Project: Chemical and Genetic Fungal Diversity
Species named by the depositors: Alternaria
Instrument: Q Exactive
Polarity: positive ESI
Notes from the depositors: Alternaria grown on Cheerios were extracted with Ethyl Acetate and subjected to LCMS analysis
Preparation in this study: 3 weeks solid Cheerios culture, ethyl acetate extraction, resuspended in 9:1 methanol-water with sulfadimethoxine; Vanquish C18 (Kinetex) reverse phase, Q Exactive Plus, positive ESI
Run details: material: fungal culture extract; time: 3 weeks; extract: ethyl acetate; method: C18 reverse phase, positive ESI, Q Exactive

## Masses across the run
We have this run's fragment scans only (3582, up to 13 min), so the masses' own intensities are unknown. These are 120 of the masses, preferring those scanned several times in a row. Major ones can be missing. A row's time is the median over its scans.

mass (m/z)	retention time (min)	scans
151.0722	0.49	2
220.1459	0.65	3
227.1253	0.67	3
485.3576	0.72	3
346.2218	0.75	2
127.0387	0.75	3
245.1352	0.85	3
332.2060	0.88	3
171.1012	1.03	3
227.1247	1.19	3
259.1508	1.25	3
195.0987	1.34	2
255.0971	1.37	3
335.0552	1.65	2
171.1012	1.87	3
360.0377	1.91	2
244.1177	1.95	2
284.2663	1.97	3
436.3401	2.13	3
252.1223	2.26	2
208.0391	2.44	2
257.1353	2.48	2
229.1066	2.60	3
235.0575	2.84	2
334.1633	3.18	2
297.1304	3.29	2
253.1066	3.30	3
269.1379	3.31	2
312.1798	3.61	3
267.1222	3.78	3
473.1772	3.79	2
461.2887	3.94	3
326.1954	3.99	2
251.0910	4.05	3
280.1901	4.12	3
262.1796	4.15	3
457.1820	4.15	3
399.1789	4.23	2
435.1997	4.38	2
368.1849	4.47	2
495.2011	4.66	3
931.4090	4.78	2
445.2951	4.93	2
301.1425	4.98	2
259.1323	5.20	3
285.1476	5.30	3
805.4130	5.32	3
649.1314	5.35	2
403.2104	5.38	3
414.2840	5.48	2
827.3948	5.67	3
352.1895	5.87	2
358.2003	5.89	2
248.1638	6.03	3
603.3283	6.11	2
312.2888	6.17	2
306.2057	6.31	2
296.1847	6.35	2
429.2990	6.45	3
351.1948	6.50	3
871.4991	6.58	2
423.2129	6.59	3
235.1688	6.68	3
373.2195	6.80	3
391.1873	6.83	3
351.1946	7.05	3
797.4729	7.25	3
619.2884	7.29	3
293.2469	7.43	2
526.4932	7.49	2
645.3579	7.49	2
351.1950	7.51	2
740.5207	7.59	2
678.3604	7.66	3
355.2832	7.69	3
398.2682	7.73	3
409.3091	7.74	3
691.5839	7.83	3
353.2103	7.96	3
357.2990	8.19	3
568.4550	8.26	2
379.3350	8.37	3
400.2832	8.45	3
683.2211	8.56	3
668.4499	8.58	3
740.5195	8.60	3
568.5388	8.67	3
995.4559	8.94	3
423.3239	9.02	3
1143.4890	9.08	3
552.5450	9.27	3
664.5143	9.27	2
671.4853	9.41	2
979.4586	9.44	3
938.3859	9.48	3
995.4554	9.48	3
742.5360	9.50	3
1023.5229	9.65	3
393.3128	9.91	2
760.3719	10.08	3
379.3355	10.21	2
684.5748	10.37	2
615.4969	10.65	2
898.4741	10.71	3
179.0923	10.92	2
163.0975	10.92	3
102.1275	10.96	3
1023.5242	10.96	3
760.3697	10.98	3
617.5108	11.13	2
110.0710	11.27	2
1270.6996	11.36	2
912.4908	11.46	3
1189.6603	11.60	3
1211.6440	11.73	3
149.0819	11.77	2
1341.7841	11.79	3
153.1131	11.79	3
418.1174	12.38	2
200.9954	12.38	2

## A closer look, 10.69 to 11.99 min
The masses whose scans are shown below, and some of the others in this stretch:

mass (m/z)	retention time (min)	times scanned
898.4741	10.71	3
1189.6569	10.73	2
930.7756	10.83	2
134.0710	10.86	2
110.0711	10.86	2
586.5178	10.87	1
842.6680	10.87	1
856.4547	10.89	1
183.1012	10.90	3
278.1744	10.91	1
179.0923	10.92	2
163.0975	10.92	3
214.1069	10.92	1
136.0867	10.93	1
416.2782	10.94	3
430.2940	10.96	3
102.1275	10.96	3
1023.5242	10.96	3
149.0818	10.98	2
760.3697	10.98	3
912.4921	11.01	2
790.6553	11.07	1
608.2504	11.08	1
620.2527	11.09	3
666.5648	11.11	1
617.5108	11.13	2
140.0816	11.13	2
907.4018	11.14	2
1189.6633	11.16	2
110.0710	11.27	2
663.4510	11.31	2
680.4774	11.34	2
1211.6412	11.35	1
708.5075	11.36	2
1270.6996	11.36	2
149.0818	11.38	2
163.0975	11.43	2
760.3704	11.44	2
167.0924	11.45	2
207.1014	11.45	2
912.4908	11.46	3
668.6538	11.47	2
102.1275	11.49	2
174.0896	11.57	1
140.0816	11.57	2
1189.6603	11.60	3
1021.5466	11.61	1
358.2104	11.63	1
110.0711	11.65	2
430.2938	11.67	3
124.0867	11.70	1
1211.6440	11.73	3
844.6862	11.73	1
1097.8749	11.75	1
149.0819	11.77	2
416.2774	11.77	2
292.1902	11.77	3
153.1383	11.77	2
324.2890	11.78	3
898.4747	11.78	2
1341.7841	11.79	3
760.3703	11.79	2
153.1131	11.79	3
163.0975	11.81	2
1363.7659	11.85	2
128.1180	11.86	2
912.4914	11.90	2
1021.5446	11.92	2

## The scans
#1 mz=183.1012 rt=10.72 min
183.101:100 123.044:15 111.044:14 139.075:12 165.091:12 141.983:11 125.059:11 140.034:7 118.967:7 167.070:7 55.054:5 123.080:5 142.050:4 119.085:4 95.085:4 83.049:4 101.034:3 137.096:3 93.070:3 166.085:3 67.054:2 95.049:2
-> Likely formula C10H14O3 ([M+H]+, ion C10H15O3+). (p = 0.83)

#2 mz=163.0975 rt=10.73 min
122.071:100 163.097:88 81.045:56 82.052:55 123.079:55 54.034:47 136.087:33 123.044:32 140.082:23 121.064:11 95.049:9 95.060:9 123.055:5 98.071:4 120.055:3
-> Ion formula C8H11N4+; adduct and structure open. (p = 1.00)

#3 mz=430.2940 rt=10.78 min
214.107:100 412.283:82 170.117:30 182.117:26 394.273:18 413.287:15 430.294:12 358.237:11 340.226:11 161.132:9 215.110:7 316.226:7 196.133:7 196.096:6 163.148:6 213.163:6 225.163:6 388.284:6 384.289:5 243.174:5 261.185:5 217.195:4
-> C26H39NO4, [M+H]+, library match (level 2). SMILES CCC(C)c1c(O)c(C(=O)C2C3C(C)CC(C)CC3C=CC2C2(C)OC2C)c(O)n1C No standard was run, so an isomer is possible.

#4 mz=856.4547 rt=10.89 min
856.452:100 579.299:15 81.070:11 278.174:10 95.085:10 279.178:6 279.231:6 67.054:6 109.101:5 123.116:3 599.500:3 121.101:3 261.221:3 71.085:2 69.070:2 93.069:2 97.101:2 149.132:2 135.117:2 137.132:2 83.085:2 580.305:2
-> Small ions: 123.116 C9H15+, 109.101 C8H13+, 95.085 C7H11+, 81.070 C6H9+, 67.054 C5H7+.

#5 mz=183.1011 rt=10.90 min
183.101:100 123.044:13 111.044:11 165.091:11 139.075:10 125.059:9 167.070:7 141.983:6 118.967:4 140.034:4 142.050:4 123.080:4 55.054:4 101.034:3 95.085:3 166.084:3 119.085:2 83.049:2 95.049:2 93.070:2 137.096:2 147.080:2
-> Likely formula C10H14O3 ([M+H]+, ion C10H15O3+). (p = 0.83)

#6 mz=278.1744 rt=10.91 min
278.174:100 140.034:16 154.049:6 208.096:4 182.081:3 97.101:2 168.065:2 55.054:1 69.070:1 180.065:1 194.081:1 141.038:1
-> Ion formula C16H24NO3+; adduct and structure open. (p = 1.00)

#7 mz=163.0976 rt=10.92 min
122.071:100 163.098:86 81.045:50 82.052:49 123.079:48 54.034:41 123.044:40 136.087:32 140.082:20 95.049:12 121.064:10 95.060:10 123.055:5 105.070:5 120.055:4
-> Ion formula C8H11N4+; adduct and structure open. (p = 1.00)

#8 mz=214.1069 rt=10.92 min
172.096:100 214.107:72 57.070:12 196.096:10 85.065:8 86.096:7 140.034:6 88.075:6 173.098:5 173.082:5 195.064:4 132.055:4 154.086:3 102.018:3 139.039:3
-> Ion formula C10H16NO4+; adduct and structure open. (p = 1.00)

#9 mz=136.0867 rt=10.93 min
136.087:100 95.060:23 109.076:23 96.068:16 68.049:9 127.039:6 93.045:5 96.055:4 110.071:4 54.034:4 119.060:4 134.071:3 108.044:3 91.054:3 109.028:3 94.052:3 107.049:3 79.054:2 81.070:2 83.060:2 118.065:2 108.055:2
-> Ion formula C7H10N3+; adduct and structure open. (p = 1.00)

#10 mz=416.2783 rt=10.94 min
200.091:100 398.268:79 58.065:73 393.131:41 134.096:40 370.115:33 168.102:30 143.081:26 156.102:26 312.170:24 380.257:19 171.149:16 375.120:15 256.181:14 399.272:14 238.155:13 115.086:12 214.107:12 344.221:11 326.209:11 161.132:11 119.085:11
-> Likely formula C25H37NO4 ([M+H]+, ion C25H38NO4+). (p = 0.97).
Candidates for C25H37NO4 [M+H]+, with the chance of each:
- 0.26 CC1CC(C)C2C(C=CC(C3(C)OC3C)C2C(=O)C2=C(O)C(C(C)C)N(C)C2=O)C1
- 0.74 something else

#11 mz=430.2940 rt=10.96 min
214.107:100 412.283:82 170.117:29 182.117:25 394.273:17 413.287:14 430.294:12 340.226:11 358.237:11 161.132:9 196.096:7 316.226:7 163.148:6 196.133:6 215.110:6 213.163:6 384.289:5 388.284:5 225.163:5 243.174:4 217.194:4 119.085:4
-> [M+H]+ of C26H39NO4; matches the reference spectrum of CCC(C)c1c(O)c(C(=O)C2C3C(C)CC(C)CC3C=CC2C2(C)OC2C)c(O)n1C. No standard was run, so an isomer is possible.

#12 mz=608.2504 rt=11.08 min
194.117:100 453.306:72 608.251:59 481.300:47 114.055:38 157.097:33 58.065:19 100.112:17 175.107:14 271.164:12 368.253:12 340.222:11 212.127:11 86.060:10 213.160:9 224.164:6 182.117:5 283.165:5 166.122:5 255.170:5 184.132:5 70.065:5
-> Small ions: 157.097 C7H13N2O2+, 114.055 C5H8NO2+, 100.112 C6H14N+, 86.060 C4H8NO+, 58.065 C3H8N+.

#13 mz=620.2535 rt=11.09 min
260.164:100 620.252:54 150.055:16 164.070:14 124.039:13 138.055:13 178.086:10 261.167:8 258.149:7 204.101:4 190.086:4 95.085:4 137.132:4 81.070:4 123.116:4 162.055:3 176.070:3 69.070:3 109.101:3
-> Candidate ion formulas, none certain: C27H42NO15+ 0.88. Small ions: 138.055 C7H8NO2+, 124.039 C6H6NO2+.

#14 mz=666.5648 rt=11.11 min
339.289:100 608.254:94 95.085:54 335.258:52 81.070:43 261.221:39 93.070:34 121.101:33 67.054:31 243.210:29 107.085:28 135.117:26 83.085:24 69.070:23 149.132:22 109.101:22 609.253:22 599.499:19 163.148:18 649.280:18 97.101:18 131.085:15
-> Ion formula probably C40H76NO6+.

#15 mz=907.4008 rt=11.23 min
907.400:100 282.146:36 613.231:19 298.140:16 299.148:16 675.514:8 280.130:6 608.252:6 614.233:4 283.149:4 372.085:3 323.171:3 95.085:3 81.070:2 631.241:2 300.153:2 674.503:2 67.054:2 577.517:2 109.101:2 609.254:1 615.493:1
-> Small ions: 95.085 C7H11+, 81.070 C6H9+, 67.054 C5H7+.

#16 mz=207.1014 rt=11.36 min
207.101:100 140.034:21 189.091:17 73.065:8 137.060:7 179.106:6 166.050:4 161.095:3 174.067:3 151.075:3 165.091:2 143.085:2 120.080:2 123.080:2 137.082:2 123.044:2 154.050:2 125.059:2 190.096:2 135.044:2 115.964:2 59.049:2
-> Precursor loses H2O to 189.091, CO to 179.106, C2H2O to 165.091, CH2O2 to 161.095. Small ions: 143.085 C11H11+, 125.059 C7H9O2+, 123.080 C8H11O+, 123.044 C7H7O2+, 73.065 C4H9O+.

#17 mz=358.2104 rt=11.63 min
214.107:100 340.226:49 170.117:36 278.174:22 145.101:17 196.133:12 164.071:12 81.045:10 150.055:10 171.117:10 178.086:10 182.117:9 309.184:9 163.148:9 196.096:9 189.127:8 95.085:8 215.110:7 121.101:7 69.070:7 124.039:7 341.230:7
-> Small ions: 171.117 C13H15+, 170.117 C9H16NO2+, 163.148 C12H19+, 145.101 C11H13+, 81.045 C4H5N2+.

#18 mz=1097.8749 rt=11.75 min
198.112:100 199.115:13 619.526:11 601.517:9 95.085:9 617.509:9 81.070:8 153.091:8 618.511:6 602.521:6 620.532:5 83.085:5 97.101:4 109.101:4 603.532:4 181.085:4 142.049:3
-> Small ions: 95.085 C7H11+, 81.070 C6H9+.

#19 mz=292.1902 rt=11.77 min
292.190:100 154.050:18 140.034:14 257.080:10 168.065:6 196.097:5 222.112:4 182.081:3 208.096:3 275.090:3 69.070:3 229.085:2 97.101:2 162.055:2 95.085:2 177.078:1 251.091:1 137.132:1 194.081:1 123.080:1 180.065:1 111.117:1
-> Likely formula C17H25NO3 ([M+H]+, ion C17H26NO3+). (p = 0.95).
Candidates for C17H25NO3 [M+H]+, with the chance of each:
- 0.22 Fusaricide, CCC1Oc2ccn(O)c(=O)c2C2C(C)CC(C)CC12C
- 0.03 Chromenopyridin A, COn1ccc2c(c1=O)C1C(C)CC(C)CC1(C)C(C)O2
- 0.03 CCC1CC(C)CC2(C)C(C)Oc3ccn(O)c(=O)c3C12 (in silico)
- 0.72 something else

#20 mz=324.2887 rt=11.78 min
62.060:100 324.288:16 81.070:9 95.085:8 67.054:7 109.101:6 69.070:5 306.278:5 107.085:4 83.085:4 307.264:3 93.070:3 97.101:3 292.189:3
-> [M+H]+ of NAE 18:2, C20H37NO2. (p = 0.98)

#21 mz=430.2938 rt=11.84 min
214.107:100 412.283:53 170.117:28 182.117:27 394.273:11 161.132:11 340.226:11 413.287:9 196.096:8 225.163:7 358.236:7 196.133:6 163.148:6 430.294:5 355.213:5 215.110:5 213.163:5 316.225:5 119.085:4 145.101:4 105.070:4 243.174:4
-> Level 2: C26H39NO4 | [M+H]+ | CCC(C)c1c(O)c(C(=O)C2C3C(C)CC(C)CC3C=CC2C2(C)OC2C)c(O)n1C Isomers are not excluded.

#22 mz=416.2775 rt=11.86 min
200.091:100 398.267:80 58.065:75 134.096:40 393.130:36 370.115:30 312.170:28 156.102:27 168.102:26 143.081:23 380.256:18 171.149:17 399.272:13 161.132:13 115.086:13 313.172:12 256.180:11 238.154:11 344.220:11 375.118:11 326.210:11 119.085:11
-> Likely formula C25H37NO4 ([M+H]+, ion C25H38NO4+). (p = 0.99).
Candidates for C25H37NO4 [M+H]+, with the chance of each:
- 0.27 CC1CC(C)C2C(C=CC(C3(C)OC3C)C2C(=O)C2=C(O)C(C(C)C)N(C)C2=O)C1
- 0.73 something else

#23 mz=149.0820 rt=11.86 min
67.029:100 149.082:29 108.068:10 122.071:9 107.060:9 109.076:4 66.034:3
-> Ion formula C7H9N4+; adduct and structure open. (p = 1.00)

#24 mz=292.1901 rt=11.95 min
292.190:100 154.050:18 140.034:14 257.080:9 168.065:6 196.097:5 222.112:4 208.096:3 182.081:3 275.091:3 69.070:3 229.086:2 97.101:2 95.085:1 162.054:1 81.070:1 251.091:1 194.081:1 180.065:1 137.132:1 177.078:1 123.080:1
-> Likely formula C17H25NO3 ([M+H]+, ion C17H26NO3+). (p = 0.95).
Candidates for C17H25NO3 [M+H]+, with the chance of each:
- 0.22 Fusaricide, CCC1Oc2ccn(O)c(=O)c2C2C(C)CC(C)CC12C
- 0.03 Chromenopyridin A, COn1ccc2c(c1=O)C1C(C)CC(C)CC1(C)C(C)O2
- 0.03 CCC1CC(C)CC2(C)C(C)Oc3ccn(O)c(=O)c3C12 (in silico)
- 0.72 something else

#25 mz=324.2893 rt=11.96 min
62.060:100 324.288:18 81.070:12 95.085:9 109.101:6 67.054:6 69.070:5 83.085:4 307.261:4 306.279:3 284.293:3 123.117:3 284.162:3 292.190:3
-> [M+H]+ of NAE 18:2, C20H37NO2. (p = 0.97)

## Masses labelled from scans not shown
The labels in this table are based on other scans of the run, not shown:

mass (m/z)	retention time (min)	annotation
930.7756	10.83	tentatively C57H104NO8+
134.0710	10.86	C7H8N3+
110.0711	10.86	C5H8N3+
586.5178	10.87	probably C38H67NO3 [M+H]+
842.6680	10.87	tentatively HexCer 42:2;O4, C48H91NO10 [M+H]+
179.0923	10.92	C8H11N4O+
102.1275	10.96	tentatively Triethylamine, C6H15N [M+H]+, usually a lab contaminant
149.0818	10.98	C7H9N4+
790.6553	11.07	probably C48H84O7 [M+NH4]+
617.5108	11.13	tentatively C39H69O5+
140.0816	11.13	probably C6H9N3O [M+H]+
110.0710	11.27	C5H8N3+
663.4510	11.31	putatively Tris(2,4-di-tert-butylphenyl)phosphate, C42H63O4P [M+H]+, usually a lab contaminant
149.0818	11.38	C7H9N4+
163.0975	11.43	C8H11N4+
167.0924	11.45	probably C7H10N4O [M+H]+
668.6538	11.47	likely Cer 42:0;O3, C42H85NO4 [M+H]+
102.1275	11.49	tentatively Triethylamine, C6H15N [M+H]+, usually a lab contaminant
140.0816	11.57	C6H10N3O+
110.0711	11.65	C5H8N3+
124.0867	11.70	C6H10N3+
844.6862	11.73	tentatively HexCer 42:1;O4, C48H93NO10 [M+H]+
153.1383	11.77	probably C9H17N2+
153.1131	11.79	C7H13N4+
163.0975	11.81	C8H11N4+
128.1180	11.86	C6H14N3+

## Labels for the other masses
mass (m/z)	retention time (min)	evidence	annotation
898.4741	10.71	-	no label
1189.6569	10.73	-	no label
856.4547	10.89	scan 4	no label
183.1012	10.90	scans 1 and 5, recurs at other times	probably C10H14O3 [M+H]+ (perhaps background, or a peak's tail)
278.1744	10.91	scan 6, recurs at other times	C16H24NO3+ (perhaps background, or a peak's tail)
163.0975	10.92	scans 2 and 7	C8H11N4+
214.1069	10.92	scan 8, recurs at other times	C10H16NO4+ (perhaps background, or a peak's tail)
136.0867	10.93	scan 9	C7H10N3+
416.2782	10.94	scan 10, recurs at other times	probably C25H37NO4 [M+H]+ (perhaps background, or a peak's tail)
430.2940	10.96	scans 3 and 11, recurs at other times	putatively CCC(C)c1c(O)c(C(=O)C2C3C(C)CC(C)CC3C=CC2C2(C)OC2C)c(O)n1C, C26H39NO4 [M+H]+ (perhaps background, or a peak's tail)
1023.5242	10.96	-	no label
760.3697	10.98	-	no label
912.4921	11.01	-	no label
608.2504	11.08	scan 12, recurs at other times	no label (perhaps background, or a peak's tail)
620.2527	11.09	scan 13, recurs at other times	no label (perhaps background, or a peak's tail)
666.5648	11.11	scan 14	tentatively C40H76NO6+
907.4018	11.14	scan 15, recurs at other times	no label (perhaps background, or a peak's tail)
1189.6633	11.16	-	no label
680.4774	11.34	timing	probably [M+NH4]+ of the molecule that gives 663.4510 (putatively Tris(2,4-di-tert-butylphenyl)phosphate), usually a lab contaminant
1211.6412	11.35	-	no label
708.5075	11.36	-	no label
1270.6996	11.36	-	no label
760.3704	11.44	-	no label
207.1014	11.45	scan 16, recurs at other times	no label (perhaps background, or a peak's tail)
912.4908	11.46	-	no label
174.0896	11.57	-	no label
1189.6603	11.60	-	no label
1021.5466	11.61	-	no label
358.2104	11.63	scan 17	no label
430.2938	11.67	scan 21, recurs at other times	putatively CCC(C)c1c(O)c(C(=O)C2C3C(C)CC(C)CC3C=CC2C2(C)OC2C)c(O)n1C, C26H39NO4 [M+H]+ (perhaps background, or a peak's tail)
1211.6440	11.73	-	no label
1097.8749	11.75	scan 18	no label
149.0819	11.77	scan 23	C7H9N4+
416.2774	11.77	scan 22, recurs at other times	probably C25H37NO4 [M+H]+ (perhaps background, or a peak's tail)
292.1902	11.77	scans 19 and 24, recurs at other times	probably C17H25NO3 [M+H]+ (perhaps background, or a peak's tail)
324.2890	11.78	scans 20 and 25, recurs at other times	NAE 18:2, C20H37NO2 [M+H]+ (perhaps background, or a peak's tail)
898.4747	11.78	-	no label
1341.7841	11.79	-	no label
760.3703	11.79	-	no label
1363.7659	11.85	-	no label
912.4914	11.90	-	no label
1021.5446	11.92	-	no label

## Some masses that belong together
- At 11.31 min, 2 masses probably come from one molecule, putatively Tris(2,4-di-tert-butylphenyl)phosphate (C42H63O4P), usually a lab contaminant: 663.4510 [M+H]+ and 680.4774 [M+NH4]+.